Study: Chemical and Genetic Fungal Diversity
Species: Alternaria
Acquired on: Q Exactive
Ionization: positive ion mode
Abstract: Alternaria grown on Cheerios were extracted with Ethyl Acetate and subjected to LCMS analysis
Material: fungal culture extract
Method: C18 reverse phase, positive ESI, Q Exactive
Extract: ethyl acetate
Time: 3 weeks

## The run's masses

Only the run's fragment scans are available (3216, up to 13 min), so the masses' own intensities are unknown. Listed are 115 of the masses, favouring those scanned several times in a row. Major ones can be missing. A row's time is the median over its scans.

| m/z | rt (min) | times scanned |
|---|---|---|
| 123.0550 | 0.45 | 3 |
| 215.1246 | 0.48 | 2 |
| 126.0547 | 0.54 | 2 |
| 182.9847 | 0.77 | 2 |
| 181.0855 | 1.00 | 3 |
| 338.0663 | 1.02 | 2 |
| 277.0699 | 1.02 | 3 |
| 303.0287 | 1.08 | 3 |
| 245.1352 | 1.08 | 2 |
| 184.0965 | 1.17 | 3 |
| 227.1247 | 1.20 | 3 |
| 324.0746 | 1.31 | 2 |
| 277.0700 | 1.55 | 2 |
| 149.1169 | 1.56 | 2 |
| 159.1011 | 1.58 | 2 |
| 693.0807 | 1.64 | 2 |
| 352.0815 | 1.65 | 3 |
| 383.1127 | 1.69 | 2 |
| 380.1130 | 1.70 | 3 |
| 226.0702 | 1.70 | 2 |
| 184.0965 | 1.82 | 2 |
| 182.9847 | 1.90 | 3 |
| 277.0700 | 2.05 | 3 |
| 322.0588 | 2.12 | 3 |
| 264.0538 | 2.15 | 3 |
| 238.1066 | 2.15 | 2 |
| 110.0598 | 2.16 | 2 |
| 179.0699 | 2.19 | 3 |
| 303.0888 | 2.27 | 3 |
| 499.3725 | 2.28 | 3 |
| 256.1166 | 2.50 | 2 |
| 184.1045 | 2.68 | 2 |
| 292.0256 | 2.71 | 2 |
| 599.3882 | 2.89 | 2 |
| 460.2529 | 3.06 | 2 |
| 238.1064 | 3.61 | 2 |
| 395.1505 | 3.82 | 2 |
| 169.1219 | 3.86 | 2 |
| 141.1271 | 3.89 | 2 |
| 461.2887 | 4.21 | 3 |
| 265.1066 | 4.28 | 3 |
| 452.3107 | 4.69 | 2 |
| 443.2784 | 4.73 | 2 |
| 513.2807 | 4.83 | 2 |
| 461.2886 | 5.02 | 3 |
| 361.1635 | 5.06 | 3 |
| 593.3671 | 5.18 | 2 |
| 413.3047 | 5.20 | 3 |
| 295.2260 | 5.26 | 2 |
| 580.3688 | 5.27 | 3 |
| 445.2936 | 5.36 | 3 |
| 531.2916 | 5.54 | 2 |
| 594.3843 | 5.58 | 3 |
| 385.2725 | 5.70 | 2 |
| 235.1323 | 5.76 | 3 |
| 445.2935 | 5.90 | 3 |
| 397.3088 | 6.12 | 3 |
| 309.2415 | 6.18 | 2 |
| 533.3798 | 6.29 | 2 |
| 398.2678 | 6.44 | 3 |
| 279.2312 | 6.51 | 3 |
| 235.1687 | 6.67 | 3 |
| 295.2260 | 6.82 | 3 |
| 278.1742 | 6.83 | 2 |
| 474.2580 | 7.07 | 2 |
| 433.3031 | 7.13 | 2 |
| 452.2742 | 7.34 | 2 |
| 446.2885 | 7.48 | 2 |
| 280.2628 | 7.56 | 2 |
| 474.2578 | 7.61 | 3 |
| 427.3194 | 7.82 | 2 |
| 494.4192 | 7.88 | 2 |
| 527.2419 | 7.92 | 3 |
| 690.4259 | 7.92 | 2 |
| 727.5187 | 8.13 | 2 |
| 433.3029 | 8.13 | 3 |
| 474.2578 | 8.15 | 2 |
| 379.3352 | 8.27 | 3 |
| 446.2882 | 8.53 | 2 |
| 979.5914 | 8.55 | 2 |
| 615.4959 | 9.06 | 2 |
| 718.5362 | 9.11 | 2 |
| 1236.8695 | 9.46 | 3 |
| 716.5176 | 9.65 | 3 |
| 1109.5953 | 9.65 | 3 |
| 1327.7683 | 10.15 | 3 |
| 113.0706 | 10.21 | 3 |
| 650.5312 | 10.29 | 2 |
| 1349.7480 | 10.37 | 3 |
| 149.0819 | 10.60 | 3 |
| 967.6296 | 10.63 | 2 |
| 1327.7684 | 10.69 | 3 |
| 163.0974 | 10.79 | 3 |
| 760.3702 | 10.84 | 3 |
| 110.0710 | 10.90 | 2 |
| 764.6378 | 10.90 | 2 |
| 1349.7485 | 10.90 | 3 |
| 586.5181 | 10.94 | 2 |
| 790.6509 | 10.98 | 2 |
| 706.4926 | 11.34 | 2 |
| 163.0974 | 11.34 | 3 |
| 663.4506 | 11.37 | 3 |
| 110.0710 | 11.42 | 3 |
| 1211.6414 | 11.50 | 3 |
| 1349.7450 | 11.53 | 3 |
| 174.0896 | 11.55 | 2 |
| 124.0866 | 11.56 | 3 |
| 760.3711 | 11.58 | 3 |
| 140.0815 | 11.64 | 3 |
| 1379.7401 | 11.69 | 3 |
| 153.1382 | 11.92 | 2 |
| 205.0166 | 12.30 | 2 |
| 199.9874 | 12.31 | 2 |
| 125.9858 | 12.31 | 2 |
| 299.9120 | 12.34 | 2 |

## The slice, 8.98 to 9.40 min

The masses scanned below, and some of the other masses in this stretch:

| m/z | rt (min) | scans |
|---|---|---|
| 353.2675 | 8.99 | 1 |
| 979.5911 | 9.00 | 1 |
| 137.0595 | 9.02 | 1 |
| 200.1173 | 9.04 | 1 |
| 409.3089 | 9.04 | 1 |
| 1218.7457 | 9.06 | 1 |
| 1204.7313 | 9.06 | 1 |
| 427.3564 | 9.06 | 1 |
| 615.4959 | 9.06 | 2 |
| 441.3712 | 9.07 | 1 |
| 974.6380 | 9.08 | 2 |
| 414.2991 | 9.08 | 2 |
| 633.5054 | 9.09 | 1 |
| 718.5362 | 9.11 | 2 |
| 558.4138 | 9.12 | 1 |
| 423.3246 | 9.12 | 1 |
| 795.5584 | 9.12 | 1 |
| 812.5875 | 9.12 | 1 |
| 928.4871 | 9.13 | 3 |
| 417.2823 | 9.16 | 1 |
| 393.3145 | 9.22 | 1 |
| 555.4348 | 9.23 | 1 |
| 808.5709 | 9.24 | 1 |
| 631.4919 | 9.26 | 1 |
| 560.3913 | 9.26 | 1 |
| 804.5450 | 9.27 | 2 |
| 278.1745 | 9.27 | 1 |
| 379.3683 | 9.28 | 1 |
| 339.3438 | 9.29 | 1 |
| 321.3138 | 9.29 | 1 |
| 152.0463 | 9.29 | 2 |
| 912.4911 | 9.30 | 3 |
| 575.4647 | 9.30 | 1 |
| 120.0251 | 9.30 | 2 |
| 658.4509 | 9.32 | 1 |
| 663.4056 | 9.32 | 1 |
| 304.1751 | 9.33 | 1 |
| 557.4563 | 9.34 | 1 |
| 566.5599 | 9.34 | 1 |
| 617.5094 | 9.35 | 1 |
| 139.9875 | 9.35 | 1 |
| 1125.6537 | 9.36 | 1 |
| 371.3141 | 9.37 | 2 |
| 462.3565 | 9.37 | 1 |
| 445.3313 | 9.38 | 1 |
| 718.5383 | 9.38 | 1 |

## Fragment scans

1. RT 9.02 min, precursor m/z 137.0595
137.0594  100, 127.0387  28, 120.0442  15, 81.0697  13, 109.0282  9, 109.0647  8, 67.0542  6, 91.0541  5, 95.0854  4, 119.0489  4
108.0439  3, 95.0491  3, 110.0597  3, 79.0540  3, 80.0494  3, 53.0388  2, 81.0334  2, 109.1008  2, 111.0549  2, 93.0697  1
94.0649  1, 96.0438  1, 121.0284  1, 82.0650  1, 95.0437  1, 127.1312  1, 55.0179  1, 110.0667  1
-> Ion formula C8H9O2+; adduct and structure open.

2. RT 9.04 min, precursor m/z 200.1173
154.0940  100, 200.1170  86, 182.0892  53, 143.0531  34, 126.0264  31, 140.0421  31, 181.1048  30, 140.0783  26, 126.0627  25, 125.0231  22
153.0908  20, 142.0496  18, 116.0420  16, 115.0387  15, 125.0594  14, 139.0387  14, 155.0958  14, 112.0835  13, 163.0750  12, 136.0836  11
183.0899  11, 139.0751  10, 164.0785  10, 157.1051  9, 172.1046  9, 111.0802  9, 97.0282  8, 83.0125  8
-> Low-mass fragments fit 153.0908 C9H13O2+. No confident formula. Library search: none.

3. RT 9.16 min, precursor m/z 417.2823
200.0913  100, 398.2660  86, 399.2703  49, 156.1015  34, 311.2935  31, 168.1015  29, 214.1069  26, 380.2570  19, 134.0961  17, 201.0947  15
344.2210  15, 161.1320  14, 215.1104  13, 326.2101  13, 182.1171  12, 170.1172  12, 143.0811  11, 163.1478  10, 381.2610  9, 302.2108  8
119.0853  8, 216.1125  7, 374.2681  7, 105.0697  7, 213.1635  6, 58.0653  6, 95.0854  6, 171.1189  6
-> C25H38NO4+; most likely C25H37NO4 as [M+H]+. No structure assigned. The selected precursor is its M+1 isotope peak.

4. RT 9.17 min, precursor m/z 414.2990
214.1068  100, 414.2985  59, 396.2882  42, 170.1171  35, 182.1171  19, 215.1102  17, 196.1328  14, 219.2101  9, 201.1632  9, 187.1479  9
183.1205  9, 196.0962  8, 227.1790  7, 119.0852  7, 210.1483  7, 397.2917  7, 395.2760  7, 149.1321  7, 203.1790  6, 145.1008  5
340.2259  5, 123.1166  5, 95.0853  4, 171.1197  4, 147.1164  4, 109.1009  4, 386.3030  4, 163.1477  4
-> C26H40NO3+; most likely C26H39NO3 as [M+H]+. No structure assigned.

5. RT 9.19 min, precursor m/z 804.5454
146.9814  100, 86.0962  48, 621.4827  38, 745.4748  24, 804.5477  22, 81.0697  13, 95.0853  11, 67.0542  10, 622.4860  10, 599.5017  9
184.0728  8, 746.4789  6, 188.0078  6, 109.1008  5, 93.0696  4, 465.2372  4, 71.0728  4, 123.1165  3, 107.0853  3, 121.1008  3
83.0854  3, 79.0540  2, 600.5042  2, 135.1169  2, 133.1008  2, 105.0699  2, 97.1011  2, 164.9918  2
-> A weak lead: PC 36:4, C44H80NO8P, [M+Na]+.
Annotated peaks:
  67.0542 C5H7+
  81.0697 C6H9+
  86.0962 C5H12N+
  93.0696 C7H9+
  95.0853 C7H11+
  109.1008 C8H13+
  146.9814 C2H5NaO4P+
  188.0078 C4H8NNaO4P+
  599.5017 C39H67O4+
  745.4748 C41H71NaO8P+ (C3H9N lost)
  804.5477 C44H80NNaO8P+ precursor

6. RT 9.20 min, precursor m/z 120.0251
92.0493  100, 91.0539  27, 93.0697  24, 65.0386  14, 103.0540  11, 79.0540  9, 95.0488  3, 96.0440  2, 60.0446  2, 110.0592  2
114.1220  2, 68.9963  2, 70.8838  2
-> No confident formula. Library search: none.

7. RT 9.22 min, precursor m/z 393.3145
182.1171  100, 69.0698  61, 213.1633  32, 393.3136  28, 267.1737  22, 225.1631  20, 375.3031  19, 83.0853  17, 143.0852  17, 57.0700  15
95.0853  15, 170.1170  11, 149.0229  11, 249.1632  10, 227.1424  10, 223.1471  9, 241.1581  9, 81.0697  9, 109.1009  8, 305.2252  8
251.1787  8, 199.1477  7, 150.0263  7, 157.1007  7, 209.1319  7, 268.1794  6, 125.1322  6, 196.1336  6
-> Ion formula C28H41O+; adduct and structure open. Class: Steroids and steroid derivatives.
Annotated peaks:
  57.0700 C4H9+
  69.0698 C5H9+
  81.0697 C6H9+
  83.0853 C6H11+
  95.0853 C7H11+
  109.1009 C8H13+
  125.1322 C9H17+
  143.0852 C11H11+
  157.1007 C12H13+
  199.1477 C15H19+
  209.1319 C16H17+
  213.1633 C16H21+
  223.1471 C17H19+
  225.1631 C17H21+
  227.1424 C16H19O+
  241.1581 C17H21O+
  249.1632 C19H21+
  251.1787 C19H23+
  267.1737 C19H23O+
  305.2252 C23H29+ (C5H12O lost)
  375.3031 C28H39+ (H2O lost)
  393.3136 C28H41O+ precursor

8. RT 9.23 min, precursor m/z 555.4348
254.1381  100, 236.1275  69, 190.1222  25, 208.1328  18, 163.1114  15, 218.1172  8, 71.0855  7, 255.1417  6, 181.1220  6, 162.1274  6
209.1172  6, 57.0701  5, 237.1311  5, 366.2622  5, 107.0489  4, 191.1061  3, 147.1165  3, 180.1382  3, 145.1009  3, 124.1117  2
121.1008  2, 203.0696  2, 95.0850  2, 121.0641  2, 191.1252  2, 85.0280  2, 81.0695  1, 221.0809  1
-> Tentative composition C31H59N2O6+.
Annotated peaks:
  57.0701 C4H9+
  71.0855 C5H11+
  107.0489 C7H7O+
  162.1274 C11H16N+
  163.1114 C11H15O+
  181.1220 C11H17O2+
  190.1222 C12H16NO+
  208.1328 C12H18NO2+
  209.1172 C12H17O3+
  218.1172 C13H16NO2+
  236.1275 C13H18NO3+
  254.1381 C13H20NO4+
  366.2622 C21H36NO4+

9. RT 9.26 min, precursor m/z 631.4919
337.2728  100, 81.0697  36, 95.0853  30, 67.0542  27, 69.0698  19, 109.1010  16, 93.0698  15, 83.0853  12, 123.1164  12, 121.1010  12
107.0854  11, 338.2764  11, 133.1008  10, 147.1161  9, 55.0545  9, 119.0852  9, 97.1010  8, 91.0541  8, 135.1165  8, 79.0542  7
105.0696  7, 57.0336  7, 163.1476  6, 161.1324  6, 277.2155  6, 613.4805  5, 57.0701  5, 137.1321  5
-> Tentative composition C39H67O6+.
Annotated peaks:
  55.0545 C4H7+
  57.0336 C3H5O+
  57.0701 C4H9+
  67.0542 C5H7+
  69.0698 C5H9+
  79.0542 C6H7+
  81.0697 C6H9+
  83.0853 C6H11+
  91.0541 C7H7+
  93.0698 C7H9+
  95.0853 C7H11+
  97.1010 C7H13+
  105.0696 C8H9+
  107.0854 C8H11+
  109.1010 C8H13+
  119.0852 C9H11+
  121.1010 C9H13+
  123.1164 C9H15+
  133.1008 C10H13+
  135.1165 C10H15+
  137.1321 C10H17+
  147.1161 C11H15+
  161.1324 C12H17+
  163.1476 C12H19+
  277.2155 C18H29O2+
  337.2728 C21H37O3+
  613.4805 C39H65O5+ (H2O lost)

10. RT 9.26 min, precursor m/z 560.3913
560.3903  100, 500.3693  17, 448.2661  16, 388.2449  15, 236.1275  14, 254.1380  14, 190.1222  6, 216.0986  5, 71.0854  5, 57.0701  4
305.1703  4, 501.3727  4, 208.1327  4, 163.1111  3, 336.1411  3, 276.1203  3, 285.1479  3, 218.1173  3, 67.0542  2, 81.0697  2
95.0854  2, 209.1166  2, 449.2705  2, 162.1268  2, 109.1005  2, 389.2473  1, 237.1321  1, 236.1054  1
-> C31H55NNaO6+; most likely C31H55NO6 as [M+Na]+. No structure assigned. This scan alone may not settle the call.
Annotated peaks:
  57.0701 C4H9+
  67.0542 C5H7+
  71.0854 C5H11+
  81.0697 C6H9+
  95.0854 C7H11+
  109.1005 C8H13+
  162.1268 C11H16N+
  163.1111 C11H15O+
  190.1222 C12H16NO+
  208.1327 C12H18NO2+
  209.1166 C12H17O3+
  216.0986 C11H15NNaO2+
  218.1173 C13H16NO2+
  236.1054 C16H14NO+
  236.1275 C13H18NO3+
  254.1380 C13H20NO4+
  276.1203 C13H19NNaO4+
  285.1479 C18H21O3+
  336.1411 C15H23NNaO6+
  388.2449 C21H35NNaO4+
  448.2661 C23H39NNaO6+
  500.3693 C29H51NNaO4+ (C2H4O2 lost)
  560.3903 C31H55NNaO6+ precursor

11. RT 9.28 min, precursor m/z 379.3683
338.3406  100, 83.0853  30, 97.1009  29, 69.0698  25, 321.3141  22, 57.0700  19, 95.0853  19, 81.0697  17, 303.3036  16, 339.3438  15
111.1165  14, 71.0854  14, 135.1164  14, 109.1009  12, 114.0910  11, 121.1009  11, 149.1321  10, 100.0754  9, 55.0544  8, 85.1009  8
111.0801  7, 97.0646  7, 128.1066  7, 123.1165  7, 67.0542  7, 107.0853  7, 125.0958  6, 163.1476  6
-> Low-mass fragments fit 163.1476 C12H19+, 149.1321 C11H17+, 135.1164 C10H15+, 128.1066 C7H14NO+, 125.0958 C8H13O+, 123.1165 C9H15+, 121.1009 C9H13+, 114.0910 C6H12NO+, 111.1165 C8H15+, 111.0801 C7H11O+, 109.1009 C8H13+, 107.0853 C8H11+, 100.0754 C5H10NO+, 97.1009 C7H13+, 97.0646 C6H9O+, 95.0853 C7H11+, 85.1009 C6H13+, 83.0853 C6H11+, 81.0697 C6H9+, 71.0854 C5H11+, 69.0698 C5H9+, 67.0542 C5H7+, 57.0700 C4H9+, 55.0544 C4H7+. Ranked ion formulas (unconfirmed): C24H47N2O+, score 0.27. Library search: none.

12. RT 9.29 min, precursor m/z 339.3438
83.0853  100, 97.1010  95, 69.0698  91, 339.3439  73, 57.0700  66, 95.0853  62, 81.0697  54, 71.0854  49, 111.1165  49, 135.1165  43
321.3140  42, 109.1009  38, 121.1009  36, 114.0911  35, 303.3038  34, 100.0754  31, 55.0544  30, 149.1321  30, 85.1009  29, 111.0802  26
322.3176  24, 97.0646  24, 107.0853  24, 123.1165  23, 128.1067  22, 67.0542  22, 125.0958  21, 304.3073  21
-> C22H44NO+; most likely C22H43NO as [M+H]+. No structure assigned. The selected precursor is its M+1 isotope peak.

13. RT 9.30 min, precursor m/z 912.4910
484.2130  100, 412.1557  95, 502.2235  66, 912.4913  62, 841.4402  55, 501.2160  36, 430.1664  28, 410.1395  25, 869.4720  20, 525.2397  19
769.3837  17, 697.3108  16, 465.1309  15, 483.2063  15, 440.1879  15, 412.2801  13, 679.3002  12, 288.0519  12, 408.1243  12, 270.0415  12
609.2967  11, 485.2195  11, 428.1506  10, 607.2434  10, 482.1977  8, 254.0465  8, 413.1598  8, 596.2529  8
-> No confident formula. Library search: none.

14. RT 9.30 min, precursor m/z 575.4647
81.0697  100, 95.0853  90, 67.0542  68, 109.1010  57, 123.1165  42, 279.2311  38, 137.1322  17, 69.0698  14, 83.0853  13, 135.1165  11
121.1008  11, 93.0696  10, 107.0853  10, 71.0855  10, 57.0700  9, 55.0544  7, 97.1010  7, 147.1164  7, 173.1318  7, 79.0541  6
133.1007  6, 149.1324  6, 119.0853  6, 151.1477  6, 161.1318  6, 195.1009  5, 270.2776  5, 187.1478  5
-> Tentative composition C36H63O5+. Class: Glycerolipids.
Annotated peaks:
  55.0544 C4H7+
  57.0700 C4H9+
  67.0542 C5H7+
  69.0698 C5H9+
  71.0855 C5H11+
  79.0541 C6H7+
  81.0697 C6H9+
  83.0853 C6H11+
  93.0696 C7H9+
  95.0853 C7H11+
  97.1010 C7H13+
  107.0853 C8H11+
  109.1010 C8H13+
  119.0853 C9H11+
  121.1008 C9H13+
  123.1165 C9H15+
  133.1007 C10H13+
  135.1165 C10H15+
  137.1322 C10H17+
  147.1164 C11H15+
  149.1324 C11H17+
  151.1477 C11H19+
  161.1318 C12H17+
  173.1318 C13H17+
  187.1478 C14H19+
  195.1009 C11H15O3+
  279.2311 C18H31O2+

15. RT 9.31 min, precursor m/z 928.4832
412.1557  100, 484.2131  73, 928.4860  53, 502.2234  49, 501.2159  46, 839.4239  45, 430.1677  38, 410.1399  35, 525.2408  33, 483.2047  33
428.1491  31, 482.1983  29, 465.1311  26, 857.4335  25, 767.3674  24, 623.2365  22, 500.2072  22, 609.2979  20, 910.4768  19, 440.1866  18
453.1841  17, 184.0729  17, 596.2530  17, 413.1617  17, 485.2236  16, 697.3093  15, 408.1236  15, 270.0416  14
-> No confident formula. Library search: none.

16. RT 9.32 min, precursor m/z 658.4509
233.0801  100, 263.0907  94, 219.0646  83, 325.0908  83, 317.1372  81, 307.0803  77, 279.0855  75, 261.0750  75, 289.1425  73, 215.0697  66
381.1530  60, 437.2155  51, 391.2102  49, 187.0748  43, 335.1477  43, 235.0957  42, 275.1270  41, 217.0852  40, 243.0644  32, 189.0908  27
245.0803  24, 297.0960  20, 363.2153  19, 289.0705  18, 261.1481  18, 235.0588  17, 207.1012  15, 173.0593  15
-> Tentative composition C35H64NO10+.
Annotated peaks:
  173.0593 C11H9O2+
  187.0748 C12H11O2+
  189.0908 C12H13O2+
  207.1012 C12H15O3+
  215.0697 C13H11O3+
  217.0852 C13H13O3+
  219.0646 C12H11O4+
  233.0801 C13H13O4+
  235.0588 C12H11O5+
  235.0957 C13H15O4+
  243.0644 C14H11O4+
  245.0803 C14H13O4+
  261.0750 C14H13O5+
  261.1481 C16H21O3+
  263.0907 C14H15O5+
  275.1270 C16H19O4+
  279.0855 C14H15O6+
  289.0705 C15H13O6+
  289.1425 C17H21O4+
  297.0960 C14H17O7+
  307.0803 C15H15O7+
  317.1372 C18H21O5+
  325.0908 C15H17O8+
  335.1477 C18H23O6+

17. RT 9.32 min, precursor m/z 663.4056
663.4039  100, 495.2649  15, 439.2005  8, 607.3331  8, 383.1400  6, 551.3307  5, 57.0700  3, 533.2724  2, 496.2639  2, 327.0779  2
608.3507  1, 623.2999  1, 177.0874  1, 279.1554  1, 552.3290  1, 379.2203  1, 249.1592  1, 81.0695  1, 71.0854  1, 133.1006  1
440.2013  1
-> Low-mass fragments fit 81.0695 C6H9+, 71.0854 C5H11+, 57.0700 C4H9+. No confident formula. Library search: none.

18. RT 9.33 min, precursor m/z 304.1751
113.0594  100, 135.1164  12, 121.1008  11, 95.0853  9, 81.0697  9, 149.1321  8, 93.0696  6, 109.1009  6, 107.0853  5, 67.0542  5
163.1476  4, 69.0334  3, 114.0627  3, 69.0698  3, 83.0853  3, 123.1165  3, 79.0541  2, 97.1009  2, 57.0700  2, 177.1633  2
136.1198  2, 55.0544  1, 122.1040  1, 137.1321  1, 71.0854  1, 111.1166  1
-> [M+NH4]+ of C14H22O6; best candidate, uncertain: C=C(C)C(=O)OCCOCCOCCOC(=O)C(=C)C. Class: Carboxylic acids and derivatives.
Annotated peaks:
  67.0542 C5H7+
  81.0697 C6H9+
  93.0696 C7H9+
  95.0853 C7H11+
  107.0853 C8H11+
  109.1009 C8H13+
  113.0594 C6H9O2+
  121.1008 C9H13+
  135.1164 C10H15+
  149.1321 C11H17+
Ranked candidates for C14H22O6 [M+NH4]+:
  C=C(C)C(=O)OCCOCCOCCOC(=O)C(=C)C, p=0.68
  other, p=0.32

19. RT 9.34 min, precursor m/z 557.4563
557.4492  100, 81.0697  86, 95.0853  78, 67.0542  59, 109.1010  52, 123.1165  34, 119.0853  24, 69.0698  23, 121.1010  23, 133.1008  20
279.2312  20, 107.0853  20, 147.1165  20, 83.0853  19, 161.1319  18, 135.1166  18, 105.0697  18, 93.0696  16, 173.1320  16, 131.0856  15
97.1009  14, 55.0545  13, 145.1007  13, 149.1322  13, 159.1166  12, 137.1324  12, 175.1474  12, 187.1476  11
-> Ranked ion formulas (unconfirmed): C36H61O4+, score 0.85. If C36H61O4+: assigned ions: 279.2312 C18H31O2+, 187.1476 C14H19+, 175.1474 C13H19+, 173.1320 C13H17+, 161.1319 C12H17+, 159.1166 C12H15+, 149.1322 C11H17+, 147.1165 C11H15+, 145.1007 C11H13+, 137.1324 C10H17+, 135.1166 C10H15+, 133.1008 C10H13+, 131.0856 C10H11+, 123.1165 C9H15+, 121.1010 C9H13+, 119.0853 C9H11+, 109.1010 C8H13+, 107.0853 C8H11+, 105.0697 C8H9+, 97.1009 C7H13+, 95.0853 C7H11+, 93.0696 C7H9+, 83.0853 C6H11+, 81.0697 C6H9+, 69.0698 C5H9+, 67.0542 C5H7+, 55.0545 C4H7+. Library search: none.

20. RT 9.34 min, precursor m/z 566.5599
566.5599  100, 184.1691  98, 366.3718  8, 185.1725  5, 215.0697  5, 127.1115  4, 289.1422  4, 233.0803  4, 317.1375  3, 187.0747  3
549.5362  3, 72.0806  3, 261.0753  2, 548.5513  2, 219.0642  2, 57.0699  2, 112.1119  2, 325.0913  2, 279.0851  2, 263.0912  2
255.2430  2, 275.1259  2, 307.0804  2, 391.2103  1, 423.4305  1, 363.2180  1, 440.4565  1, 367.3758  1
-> C35H72N3O2+; most likely C35H71N3O2 as [M+H]+. No structure assigned. Class: Fatty Acyls.
Annotated peaks:
  127.1115 C8H15O+
  184.1691 C11H22NO+
  366.3718 C24H48NO+
  566.5599 C35H72N3O2+ precursor
Ranked candidates for C35H71N3O2 [M+H]+:
  CCCCCCCCCCCCCCCCCCCC(=O)NCCCCNCCCNC(=O)CCCCCCC (in silico), p=0.14
  other, p=0.86

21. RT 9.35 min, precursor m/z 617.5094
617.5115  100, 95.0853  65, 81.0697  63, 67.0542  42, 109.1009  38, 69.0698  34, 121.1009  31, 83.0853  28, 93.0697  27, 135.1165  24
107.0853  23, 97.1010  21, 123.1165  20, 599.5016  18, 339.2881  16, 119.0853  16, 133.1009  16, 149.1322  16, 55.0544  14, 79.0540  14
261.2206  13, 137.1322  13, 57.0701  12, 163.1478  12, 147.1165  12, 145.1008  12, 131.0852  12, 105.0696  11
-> Tentative composition C39H69O5+.
Annotated peaks:
  55.0544 C4H7+
  57.0701 C4H9+
  67.0542 C5H7+
  69.0698 C5H9+
  79.0540 C6H7+
  81.0697 C6H9+
  83.0853 C6H11+
  93.0697 C7H9+
  95.0853 C7H11+
  97.1010 C7H13+
  105.0696 C8H9+
  107.0853 C8H11+
  109.1009 C8H13+
  119.0853 C9H11+
  121.1009 C9H13+
  123.1165 C9H15+
  131.0852 C10H11+
  133.1009 C10H13+
  135.1165 C10H15+
  137.1322 C10H17+
  145.1008 C11H13+
  147.1165 C11H15+
  149.1322 C11H17+
  163.1478 C12H19+
  261.2206 C18H29O+
  339.2881 C21H39O3+
  599.5016 C39H67O4+ (H2O lost)
  617.5115 C39H69O5+ precursor

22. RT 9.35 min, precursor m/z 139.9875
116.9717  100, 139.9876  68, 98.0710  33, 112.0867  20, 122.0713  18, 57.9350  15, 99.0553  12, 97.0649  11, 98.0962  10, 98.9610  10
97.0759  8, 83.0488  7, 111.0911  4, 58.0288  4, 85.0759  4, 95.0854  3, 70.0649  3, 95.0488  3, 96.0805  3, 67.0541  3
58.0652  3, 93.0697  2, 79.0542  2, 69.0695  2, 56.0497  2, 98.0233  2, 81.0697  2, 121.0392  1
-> No confident formula. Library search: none.

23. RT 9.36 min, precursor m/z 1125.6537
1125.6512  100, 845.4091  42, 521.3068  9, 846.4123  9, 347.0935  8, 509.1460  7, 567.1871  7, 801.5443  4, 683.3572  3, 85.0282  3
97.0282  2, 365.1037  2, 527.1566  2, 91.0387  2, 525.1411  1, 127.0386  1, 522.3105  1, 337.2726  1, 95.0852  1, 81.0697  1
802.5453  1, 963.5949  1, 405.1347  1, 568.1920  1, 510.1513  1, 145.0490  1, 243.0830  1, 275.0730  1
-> Low-mass fragments fit 97.0282 C5H5O2+, 91.0387 C3H7O3+, 85.0282 C4H5O2+. No confident formula. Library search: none.

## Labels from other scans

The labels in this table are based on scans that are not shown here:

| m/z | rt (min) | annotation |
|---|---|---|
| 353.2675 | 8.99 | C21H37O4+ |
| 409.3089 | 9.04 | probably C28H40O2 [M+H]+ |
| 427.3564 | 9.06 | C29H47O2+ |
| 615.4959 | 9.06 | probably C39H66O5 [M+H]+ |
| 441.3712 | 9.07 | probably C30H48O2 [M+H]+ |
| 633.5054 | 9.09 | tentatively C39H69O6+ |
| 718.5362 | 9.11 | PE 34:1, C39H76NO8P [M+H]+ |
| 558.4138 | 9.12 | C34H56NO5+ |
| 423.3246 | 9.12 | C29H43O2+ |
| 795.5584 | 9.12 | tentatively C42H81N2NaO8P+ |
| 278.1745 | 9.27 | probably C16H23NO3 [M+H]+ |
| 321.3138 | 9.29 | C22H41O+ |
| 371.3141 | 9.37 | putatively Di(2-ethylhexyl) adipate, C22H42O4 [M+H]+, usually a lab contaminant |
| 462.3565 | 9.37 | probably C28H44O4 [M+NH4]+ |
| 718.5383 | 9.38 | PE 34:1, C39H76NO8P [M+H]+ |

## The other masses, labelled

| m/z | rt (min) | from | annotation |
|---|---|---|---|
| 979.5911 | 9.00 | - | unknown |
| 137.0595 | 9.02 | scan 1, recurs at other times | probably C8H9O2+ (perhaps background, or a peak's tail) |
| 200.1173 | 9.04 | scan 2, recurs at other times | unknown (perhaps background, or a peak's tail) |
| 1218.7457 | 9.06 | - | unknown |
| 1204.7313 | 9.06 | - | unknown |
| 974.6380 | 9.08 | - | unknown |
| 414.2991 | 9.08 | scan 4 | probably C26H39NO3 [M+H]+ |
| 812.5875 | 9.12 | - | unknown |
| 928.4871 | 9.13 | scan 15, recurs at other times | unknown (perhaps background, or a peak's tail) |
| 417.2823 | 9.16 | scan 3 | perhaps an isotope peak of C25H38NO4+ |
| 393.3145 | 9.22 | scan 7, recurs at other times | C28H41O+ (perhaps background, or a peak's tail) |
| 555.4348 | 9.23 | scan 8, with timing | probably [M+NH4]+ of the molecule that gives 560.3913 (C31H55NO6) |
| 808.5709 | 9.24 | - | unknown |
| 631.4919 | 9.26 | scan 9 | tentatively C39H67O6+ |
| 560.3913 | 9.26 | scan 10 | probably C31H55NO6 [M+Na]+ |
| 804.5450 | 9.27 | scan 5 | tentatively PC 36:4, C44H80NO8P [M+Na]+ |
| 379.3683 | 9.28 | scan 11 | unknown |
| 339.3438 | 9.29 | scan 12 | perhaps an isotope peak of C22H44NO+ |
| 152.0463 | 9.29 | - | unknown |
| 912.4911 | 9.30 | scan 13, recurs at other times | unknown (perhaps background, or a peak's tail) |
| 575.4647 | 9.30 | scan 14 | tentatively C36H63O5+ |
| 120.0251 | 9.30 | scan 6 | unknown |
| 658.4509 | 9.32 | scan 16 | tentatively C35H64NO10+ |
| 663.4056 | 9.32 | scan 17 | unknown |
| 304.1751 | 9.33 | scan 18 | tentatively C=C(C)C(=O)OCCOCCOCCOC(=O)C(=C)C, C14H22O6 [M+NH4]+, usually a lab contaminant |
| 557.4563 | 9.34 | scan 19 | unknown |
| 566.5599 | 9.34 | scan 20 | probably C35H71N3O2 [M+H]+ |
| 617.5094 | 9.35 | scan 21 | tentatively C39H69O5+ |
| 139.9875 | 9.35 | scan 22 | unknown |
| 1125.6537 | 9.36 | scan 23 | unknown |
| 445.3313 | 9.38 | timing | probably [M+H]+ of the molecule that gives 462.3565 (C28H44O4) |

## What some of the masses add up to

- At 9.26 min, 2 masses probably come from one molecule, C31H55NO6: 560.3913 [M+Na]+ and 555.4348 [M+NH4]+.
- At 9.37 min, 2 masses probably come from one molecule, C28H44O4: 462.3565 [M+NH4]+ and 445.3313 [M+H]+.